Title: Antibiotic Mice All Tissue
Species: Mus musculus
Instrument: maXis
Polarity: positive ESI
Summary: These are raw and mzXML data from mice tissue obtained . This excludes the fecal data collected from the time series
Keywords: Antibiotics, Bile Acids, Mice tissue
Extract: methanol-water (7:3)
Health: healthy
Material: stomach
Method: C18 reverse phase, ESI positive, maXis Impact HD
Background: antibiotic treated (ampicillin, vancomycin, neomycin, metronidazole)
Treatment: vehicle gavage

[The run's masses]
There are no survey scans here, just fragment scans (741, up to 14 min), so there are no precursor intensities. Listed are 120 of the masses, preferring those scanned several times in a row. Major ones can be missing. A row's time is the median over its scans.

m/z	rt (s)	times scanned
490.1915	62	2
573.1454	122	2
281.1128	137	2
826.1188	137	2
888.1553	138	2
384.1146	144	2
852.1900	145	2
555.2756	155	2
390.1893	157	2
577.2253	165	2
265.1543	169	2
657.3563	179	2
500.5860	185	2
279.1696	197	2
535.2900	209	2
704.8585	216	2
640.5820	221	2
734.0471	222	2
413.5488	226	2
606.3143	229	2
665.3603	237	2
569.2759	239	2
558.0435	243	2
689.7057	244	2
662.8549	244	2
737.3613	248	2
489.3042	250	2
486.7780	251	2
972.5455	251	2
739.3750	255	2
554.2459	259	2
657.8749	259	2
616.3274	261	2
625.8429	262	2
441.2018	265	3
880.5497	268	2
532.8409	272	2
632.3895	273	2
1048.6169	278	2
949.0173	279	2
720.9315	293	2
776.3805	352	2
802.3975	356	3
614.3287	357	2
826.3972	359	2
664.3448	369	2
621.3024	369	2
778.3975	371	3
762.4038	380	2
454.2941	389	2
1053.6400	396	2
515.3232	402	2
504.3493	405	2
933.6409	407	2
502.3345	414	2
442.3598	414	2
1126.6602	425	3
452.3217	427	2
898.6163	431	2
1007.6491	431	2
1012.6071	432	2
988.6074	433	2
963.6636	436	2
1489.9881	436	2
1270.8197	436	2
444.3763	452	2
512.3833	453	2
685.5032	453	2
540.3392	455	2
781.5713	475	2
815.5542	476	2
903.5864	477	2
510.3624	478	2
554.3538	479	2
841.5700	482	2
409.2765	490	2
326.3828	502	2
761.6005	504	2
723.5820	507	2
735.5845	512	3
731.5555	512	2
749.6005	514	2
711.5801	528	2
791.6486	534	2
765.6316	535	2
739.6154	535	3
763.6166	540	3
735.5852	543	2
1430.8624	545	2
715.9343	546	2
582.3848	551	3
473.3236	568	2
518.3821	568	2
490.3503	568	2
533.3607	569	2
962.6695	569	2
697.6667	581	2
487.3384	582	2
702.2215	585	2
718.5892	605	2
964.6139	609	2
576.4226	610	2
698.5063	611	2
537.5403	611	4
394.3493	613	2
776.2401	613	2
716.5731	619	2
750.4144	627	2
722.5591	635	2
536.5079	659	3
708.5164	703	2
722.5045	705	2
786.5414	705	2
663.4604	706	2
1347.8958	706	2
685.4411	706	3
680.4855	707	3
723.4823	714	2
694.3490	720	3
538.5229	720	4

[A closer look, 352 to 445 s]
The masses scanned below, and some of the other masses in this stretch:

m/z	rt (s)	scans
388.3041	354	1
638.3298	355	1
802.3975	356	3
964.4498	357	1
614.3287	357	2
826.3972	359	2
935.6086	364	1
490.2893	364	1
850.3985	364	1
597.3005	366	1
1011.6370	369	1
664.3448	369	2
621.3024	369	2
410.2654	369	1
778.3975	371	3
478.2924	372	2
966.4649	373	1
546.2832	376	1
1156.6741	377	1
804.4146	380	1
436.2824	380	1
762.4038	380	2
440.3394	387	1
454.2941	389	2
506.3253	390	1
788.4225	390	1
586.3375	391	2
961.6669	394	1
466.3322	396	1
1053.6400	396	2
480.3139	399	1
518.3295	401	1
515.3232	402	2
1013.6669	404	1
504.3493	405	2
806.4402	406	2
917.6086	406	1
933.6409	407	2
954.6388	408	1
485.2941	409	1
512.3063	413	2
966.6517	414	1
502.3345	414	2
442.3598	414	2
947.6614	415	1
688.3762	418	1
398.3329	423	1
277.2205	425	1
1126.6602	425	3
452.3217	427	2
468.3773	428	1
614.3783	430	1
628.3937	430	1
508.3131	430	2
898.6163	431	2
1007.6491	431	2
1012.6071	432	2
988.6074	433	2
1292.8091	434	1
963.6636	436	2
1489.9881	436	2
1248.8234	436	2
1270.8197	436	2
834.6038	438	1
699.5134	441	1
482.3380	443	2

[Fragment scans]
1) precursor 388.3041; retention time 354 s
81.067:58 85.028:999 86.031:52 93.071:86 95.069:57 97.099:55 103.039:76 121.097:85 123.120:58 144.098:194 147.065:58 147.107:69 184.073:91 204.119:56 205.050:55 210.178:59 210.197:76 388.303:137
Tentative composition C21H42NO5+. This scan alone may not settle the call. (p = 0.87).
Peak formulas, by exact mass:
m/z 388.303 precursor
m/z 147.065 C6H11O4+
m/z 103.039 C4H7O3+
m/z 93.071 C7H9+
m/z 85.028 C4H5O2+

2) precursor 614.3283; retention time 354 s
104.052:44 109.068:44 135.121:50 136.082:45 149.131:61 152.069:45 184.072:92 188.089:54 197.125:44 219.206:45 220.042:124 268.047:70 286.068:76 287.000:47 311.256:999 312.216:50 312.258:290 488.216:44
Tentative composition C27H53NO12P+. (p = 0.62).
Peak formulas, by exact mass:
m/z 312.216 C17H30NO4+
m/z 311.256 C19H35O3+
m/z 268.047 C11H10NO7+
m/z 184.072 C5H15NO4P+
m/z 152.069 C8H10NO2+
m/z 149.131 C11H17+

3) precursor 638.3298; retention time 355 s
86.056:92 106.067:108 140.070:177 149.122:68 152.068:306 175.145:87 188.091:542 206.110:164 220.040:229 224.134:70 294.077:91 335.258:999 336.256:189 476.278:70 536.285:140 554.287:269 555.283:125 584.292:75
[M+H]+ of C29H52NO12P; a weak lead is Hexosyl LPE 18:3, CCC=CCC=CCC=CCCCCCCCC(=O)OC(CO)COP(=O)(O)OCCNC1OC(CO)C(O)C(O)C1O or something close to it. (p = 0.54). Likely class: Glycerophospholipids.
Peak formulas, by exact mass:
m/z 584.292 C29H47NO9P+ loss of 3 H2O
m/z 554.287 C28H45NO8P+
m/z 476.278 C23H43NO7P+
m/z 335.258 C21H35O3+
m/z 188.091 C8H14NO4+
m/z 140.070 C7H10NO2+
m/z 106.067 C7H8N+
Structure candidates for C29H52NO12P [M+H]+, most likely first:
Hexosyl LPE 18:3, CCC=CCC=CCC=CCCCCCCCC(=O)OC(CO)COP(=O)(O)OCCNC1OC(CO)C(O)C(O)C1O (0.19)
CCC=CCC=CCC=CCCCCCCCC(=O)OCC(O)COP(=O)(O)OCCNCC1(O)OCC(O)C(O)C1O (in silico) (0.07)
CCC=CCC=CCC=CCCCCCCCC(=O)OC(CO)COP(=O)(O)OCCNCC1(O)OCC(O)C(O)C1O (in silico) (0.04)
not listed (0.70)

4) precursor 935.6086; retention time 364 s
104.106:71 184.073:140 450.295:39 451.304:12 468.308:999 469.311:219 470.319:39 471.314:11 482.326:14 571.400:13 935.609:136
Composition C44H93N2O14P2+; not identified further. (p = 0.98).
Peak formulas, by exact mass:
m/z 935.609 precursor
m/z 184.073 C5H15NO4P+
m/z 104.106 C5H14NO+

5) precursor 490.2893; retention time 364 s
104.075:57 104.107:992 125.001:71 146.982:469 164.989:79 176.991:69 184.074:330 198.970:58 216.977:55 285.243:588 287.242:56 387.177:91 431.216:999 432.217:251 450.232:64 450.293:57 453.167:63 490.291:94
[M+Na]+ of C22H46NO7P. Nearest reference: LPC 14:0; the fit is partial.
Peak formulas, by exact mass:
m/z 490.291 precursor
m/z 431.216 C19H37NaO7P+ loss of C3H9N
m/z 285.243 C17H33O3+
m/z 176.991 C3H7NaO5P+
m/z 146.982 C2H5NaO4P+
m/z 104.107 C5H14NO+

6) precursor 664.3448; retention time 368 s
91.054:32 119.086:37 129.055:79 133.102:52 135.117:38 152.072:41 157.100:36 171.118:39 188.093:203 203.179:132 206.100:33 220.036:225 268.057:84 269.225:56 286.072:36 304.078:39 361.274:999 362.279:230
C31H55NO12P+; most likely C31H54NO12P as [M+H]+. No structure assigned. (p = 0.85).
Peak formulas, by exact mass:
m/z 361.274 C23H37O3+
m/z 269.225 C20H29+
m/z 220.036 C7H11NO5P+
m/z 203.179 C15H23+
m/z 188.093 C8H14NO4+
m/z 152.072 C8H10NO2+
m/z 133.102 C10H13+
m/z 129.055 C6H9O3+
Structure candidates for C31H54NO12P [M+H]+, most likely first:
CCCCCC=CCC=CCC=CCC=CCCCC(=O)OC(CO)COP(=O)(O)OCCNCC1(O)OCC(O)C(O)C1O (in silico) (0.15)
CCCCCC=CCC=CCC=CCC=CCCCC(=O)OCC(O)COP(=O)(O)OCCNCC1(O)OCC(O)C(O)C1O (in silico) (0.06)
not listed (0.79)

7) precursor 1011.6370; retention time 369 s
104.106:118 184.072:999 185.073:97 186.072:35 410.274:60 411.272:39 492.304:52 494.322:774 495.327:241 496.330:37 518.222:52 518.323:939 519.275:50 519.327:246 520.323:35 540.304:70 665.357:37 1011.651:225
A weak lead: LPC 17:2, C25H48NO7P, [2M+H]+. This ion alone may not settle the call. (p = 0.86).
Peak formulas, by exact mass:
m/z 1011.651 precursor
m/z 184.072 C5H15NO4P+
m/z 104.106 C5H14NO+

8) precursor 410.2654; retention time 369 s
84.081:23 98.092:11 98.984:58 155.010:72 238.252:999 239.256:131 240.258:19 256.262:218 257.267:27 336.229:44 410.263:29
Lipid LPE O-14:1 (C19H40NO6P, [M+H]+); chains and positions are not fixed. (p = 0.92).
Peak formulas, by exact mass:
m/z 410.263 precursor
m/z 336.229 C16H35NO4P+ loss of C3H6O2
m/z 256.262 C16H34NO+
m/z 238.252 C16H32N+
m/z 155.010 C3H8O5P+
m/z 98.984 H4O4P+

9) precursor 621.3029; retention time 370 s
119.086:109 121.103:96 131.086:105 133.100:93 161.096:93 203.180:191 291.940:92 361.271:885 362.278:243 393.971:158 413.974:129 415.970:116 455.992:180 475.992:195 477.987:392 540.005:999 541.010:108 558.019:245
Composition C29H50O12P+; not identified further. Much of the strong signal is not assigned to this ion.

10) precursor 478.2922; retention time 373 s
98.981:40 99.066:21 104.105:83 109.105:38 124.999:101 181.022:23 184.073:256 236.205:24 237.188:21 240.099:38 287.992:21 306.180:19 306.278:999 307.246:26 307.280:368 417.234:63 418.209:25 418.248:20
[M+H]+ of C23H44NO7P; a weak lead is GP-NAE 18:2, CCCCCC=CCC=CCCCCCCCC(=O)NCCOP(=O)(O)OCC(O)CO or something close to it. (p = 0.55).
Peak formulas, by exact mass:
m/z 306.278 C20H36NO+
m/z 184.073 C5H15NO4P+
m/z 124.999 C2H6O4P+

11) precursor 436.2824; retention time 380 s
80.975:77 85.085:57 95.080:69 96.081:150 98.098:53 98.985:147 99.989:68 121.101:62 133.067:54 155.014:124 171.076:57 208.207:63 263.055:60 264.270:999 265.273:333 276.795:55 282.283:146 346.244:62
Tentative composition C21H43NO6P+. (p = 0.67).
Peak formulas, by exact mass:
m/z 264.270 C18H34N+
m/z 208.207 C14H26N+
m/z 171.076 C5H16O4P+
m/z 121.101 C9H13+
m/z 98.985 H4O4P+
m/z 96.081 C6H10N+
m/z 80.975 H2O3P+

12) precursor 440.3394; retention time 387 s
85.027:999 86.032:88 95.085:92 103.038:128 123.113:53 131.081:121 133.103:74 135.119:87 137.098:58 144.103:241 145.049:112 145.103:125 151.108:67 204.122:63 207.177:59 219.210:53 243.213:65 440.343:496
acylcarnitine; CAR 18:2;O; C25H45NO5; [M+H]+.
Peak formulas, by exact mass:
m/z 219.210 C16H27+
m/z 204.122 C9H18NO4+
m/z 145.049 C6H9O4+
m/z 144.103 C7H14NO2+
m/z 103.038 C4H7O3+
m/z 95.085 C7H11+
m/z 85.027 C4H5O2+

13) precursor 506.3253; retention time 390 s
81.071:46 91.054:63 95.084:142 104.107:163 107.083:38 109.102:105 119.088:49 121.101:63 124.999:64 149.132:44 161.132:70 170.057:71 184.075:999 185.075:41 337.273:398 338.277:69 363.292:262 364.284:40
[M+H]+ of LPC 17:2, C25H48NO7P (rule-based lipid annotation). Double-bond position and branching are not determined.
Peak formulas, by exact mass:
m/z 364.284 C22H38NO3+
m/z 363.292 C23H39O3+
m/z 337.273 C21H37O3+
m/z 170.057 C4H13NO4P+
m/z 161.132 C12H17+
m/z 149.132 C11H17+
m/z 124.999 C2H6O4P+
m/z 121.101 C9H13+
m/z 109.102 C8H13+
m/z 104.107 C5H14NO+
m/z 95.084 C7H11+
m/z 91.054 C7H7+
m/z 81.071 C6H9+

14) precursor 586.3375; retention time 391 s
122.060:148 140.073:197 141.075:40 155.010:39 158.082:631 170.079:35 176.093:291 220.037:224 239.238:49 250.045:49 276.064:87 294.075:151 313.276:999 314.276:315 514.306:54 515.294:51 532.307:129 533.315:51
C26H53NO11P+; most likely C26H52NO11P as [M+H]+. No structure assigned. (p = 0.77). Likely class: Glycerophospholipids.
Peak formulas, by exact mass:
m/z 515.294 C23H48O10P+ loss of C3H5NO
m/z 313.276 C19H37O3+
m/z 239.238 C16H31O+
m/z 176.093 C7H14NO4+
m/z 158.082 C7H12NO3+
m/z 122.060 C7H8NO+

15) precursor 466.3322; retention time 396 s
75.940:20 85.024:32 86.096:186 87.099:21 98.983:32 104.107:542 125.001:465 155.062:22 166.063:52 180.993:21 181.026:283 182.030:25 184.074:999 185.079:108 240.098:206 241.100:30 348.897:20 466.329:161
C23H49NO6P+; most likely C23H48NO6P as [M+H]+. No structure assigned. (p = 0.98).
Peak formulas, by exact mass:
m/z 466.329 precursor
m/z 240.098 C8H19NO5P+
m/z 125.001 C2H6O4P+
m/z 104.107 C5H14NO+
m/z 86.096 C5H12N+

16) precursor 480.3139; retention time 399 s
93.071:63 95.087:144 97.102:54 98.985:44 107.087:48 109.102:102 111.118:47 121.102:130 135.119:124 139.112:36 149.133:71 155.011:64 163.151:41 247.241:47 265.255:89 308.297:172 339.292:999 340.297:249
Lipid LPE 18:1 (C23H46NO7P, [M+H]+); chains and positions are not fixed. (p = 0.96).
Peak formulas, by exact mass:
m/z 339.292 C21H39O3+
m/z 308.297 C20H38NO+
m/z 265.255 C18H33O+
m/z 247.241 C18H31+
m/z 149.133 C11H17+
m/z 121.102 C9H13+
m/z 111.118 C8H15+
m/z 109.102 C8H13+
m/z 107.087 C8H11+
m/z 98.985 H4O4P+
m/z 97.102 C7H13+
m/z 95.087 C7H11+
m/z 93.071 C7H9+

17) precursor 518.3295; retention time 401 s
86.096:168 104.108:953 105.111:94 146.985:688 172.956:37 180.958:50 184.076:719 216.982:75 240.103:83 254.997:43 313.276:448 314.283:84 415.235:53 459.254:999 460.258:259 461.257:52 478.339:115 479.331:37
Neutral losses: C3H9N to 459.254. By mass alone: 104.108 C5H14NO+, 86.096 C5H12N+. No formula scored well. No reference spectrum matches.

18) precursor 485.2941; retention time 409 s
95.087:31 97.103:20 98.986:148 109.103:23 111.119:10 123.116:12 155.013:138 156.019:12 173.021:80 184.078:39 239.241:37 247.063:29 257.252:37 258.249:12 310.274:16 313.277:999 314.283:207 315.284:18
Tentative composition C24H47NaO6P+. This ion alone may not settle the call. (p = 0.76).
Peak formulas, by exact mass:
m/z 313.277 C19H37O3+

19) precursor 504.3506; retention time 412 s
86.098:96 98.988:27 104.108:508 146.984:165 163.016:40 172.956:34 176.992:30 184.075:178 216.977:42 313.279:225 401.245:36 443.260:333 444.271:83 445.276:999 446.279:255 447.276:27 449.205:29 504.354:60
Tentative composition C26H51NO6P+. This scan alone may not settle the call. (p = 0.59).
Peak formulas, by exact mass:
m/z 445.276 C23H42O6P+ loss of C3H9N
m/z 146.984 C4H4O4P+
m/z 104.108 C5H14NO+
m/z 86.098 C5H12N+

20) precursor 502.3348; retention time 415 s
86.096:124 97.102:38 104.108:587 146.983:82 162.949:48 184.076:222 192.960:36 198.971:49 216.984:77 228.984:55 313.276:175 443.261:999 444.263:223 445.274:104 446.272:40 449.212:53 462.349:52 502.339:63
Neutral losses: C3H9N to 443.261. By mass alone: 104.108 C5H14NO+, 86.096 C5H12N+. No formula scored well. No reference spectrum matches.

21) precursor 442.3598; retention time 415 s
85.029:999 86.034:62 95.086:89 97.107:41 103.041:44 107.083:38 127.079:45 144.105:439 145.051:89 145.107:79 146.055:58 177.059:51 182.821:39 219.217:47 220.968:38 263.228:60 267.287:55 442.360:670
By mass alone: 95.086 C7H11+, 85.029 C4H5O2+. No formula scored well. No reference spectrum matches.

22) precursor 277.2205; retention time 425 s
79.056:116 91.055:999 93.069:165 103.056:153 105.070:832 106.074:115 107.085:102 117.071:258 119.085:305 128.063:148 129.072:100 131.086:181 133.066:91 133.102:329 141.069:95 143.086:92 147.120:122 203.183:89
Candidate ion formulas, none certain: C15H33O2S+, score 0.11. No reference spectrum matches.

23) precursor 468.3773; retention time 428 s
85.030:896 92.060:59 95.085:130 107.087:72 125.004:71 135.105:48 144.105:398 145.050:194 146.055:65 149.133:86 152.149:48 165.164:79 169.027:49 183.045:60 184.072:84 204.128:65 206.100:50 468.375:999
By mass alone: 149.133 C11H17+, 107.087 C8H11+, 85.030 C4H5O2+. No formula scored well. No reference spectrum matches.

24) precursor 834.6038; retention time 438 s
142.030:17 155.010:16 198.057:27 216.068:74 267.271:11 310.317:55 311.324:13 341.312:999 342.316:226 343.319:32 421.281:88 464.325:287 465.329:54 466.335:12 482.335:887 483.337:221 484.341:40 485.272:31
Tentative composition C48H85NO8P+.

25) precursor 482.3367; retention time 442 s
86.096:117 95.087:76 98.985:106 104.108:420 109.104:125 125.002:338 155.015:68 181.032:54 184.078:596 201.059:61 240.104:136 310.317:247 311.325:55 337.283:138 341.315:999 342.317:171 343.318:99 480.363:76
Neutral losses: C2H8NO4P to 341.315. By mass alone: 104.108 C5H14NO+, 95.087 C7H11+, 86.096 C5H12N+. No formula scored well. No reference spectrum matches.

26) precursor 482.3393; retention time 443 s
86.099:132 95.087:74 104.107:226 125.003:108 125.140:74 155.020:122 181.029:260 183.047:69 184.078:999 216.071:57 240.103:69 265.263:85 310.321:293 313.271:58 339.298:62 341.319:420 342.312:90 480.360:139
Neutral losses: C2H8NO4P to 341.319. By mass alone: 104.107 C5H14NO+, 95.087 C7H11+. No formula scored well. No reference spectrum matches.

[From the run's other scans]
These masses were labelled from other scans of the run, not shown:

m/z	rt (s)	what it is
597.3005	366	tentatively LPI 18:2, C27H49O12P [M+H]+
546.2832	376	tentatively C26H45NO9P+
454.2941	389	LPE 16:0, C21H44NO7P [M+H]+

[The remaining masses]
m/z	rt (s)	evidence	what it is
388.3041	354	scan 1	tentatively C21H42NO5+
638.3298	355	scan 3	tentatively Hexosyl LPE 18:3 or an isomer, C29H52NO12P [M+H]+
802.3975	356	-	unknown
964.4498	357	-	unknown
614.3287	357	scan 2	tentatively C27H53NO12P+
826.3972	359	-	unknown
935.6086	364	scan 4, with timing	probably [2M+H]+ of the molecule that gives 490.2893 (tentatively LPC 14:0 or an isomer)
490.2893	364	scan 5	tentatively LPC 14:0 or an isomer, C22H46NO7P [M+Na]+
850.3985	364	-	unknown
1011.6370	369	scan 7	tentatively LPC 17:2, C25H48NO7P [2M+H]+
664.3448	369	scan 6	probably C31H54NO12P [M+H]+
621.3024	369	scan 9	probably C29H50O12P+ (the spectrum may be mixed)
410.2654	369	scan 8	LPE O-14:1, C19H40NO6P [M+H]+
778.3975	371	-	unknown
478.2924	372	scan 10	tentatively GP-NAE 18:2 or an isomer, C23H44NO7P [M+H]+
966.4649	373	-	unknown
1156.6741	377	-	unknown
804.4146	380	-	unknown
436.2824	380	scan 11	tentatively C21H43NO6P+
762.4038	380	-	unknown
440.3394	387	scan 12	CAR 18:2;O, C25H45NO5 [M+H]+
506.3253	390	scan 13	LPC 17:2, C25H48NO7P [M+H]+
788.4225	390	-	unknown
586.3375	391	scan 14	probably C26H52NO11P [M+H]+
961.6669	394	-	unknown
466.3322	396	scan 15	probably C23H48NO6P [M+H]+
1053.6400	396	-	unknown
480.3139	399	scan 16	LPE 18:1, C23H46NO7P [M+H]+
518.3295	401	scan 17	unknown
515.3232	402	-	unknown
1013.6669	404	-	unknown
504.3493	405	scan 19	tentatively C26H51NO6P+
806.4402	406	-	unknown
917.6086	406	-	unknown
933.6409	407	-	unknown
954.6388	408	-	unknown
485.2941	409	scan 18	tentatively C24H47NaO6P+
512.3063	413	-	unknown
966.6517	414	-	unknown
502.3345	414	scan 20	unknown
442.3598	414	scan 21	unknown
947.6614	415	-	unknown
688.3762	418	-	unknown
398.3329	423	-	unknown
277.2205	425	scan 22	unknown
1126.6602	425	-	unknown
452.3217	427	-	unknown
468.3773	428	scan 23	unknown
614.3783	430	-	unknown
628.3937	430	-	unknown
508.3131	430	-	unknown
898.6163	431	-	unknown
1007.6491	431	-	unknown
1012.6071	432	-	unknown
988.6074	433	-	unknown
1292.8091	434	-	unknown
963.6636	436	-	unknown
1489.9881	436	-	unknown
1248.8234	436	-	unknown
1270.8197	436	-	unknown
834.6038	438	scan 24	tentatively C48H85NO8P+
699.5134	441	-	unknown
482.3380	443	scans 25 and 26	unknown

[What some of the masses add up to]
- At 364 s, 2 masses probably come from one molecule, tentatively LPC 14:0 or an isomer (C22H46NO7P): 490.2893 [M+Na]+ and 935.6086 [2M+H]+.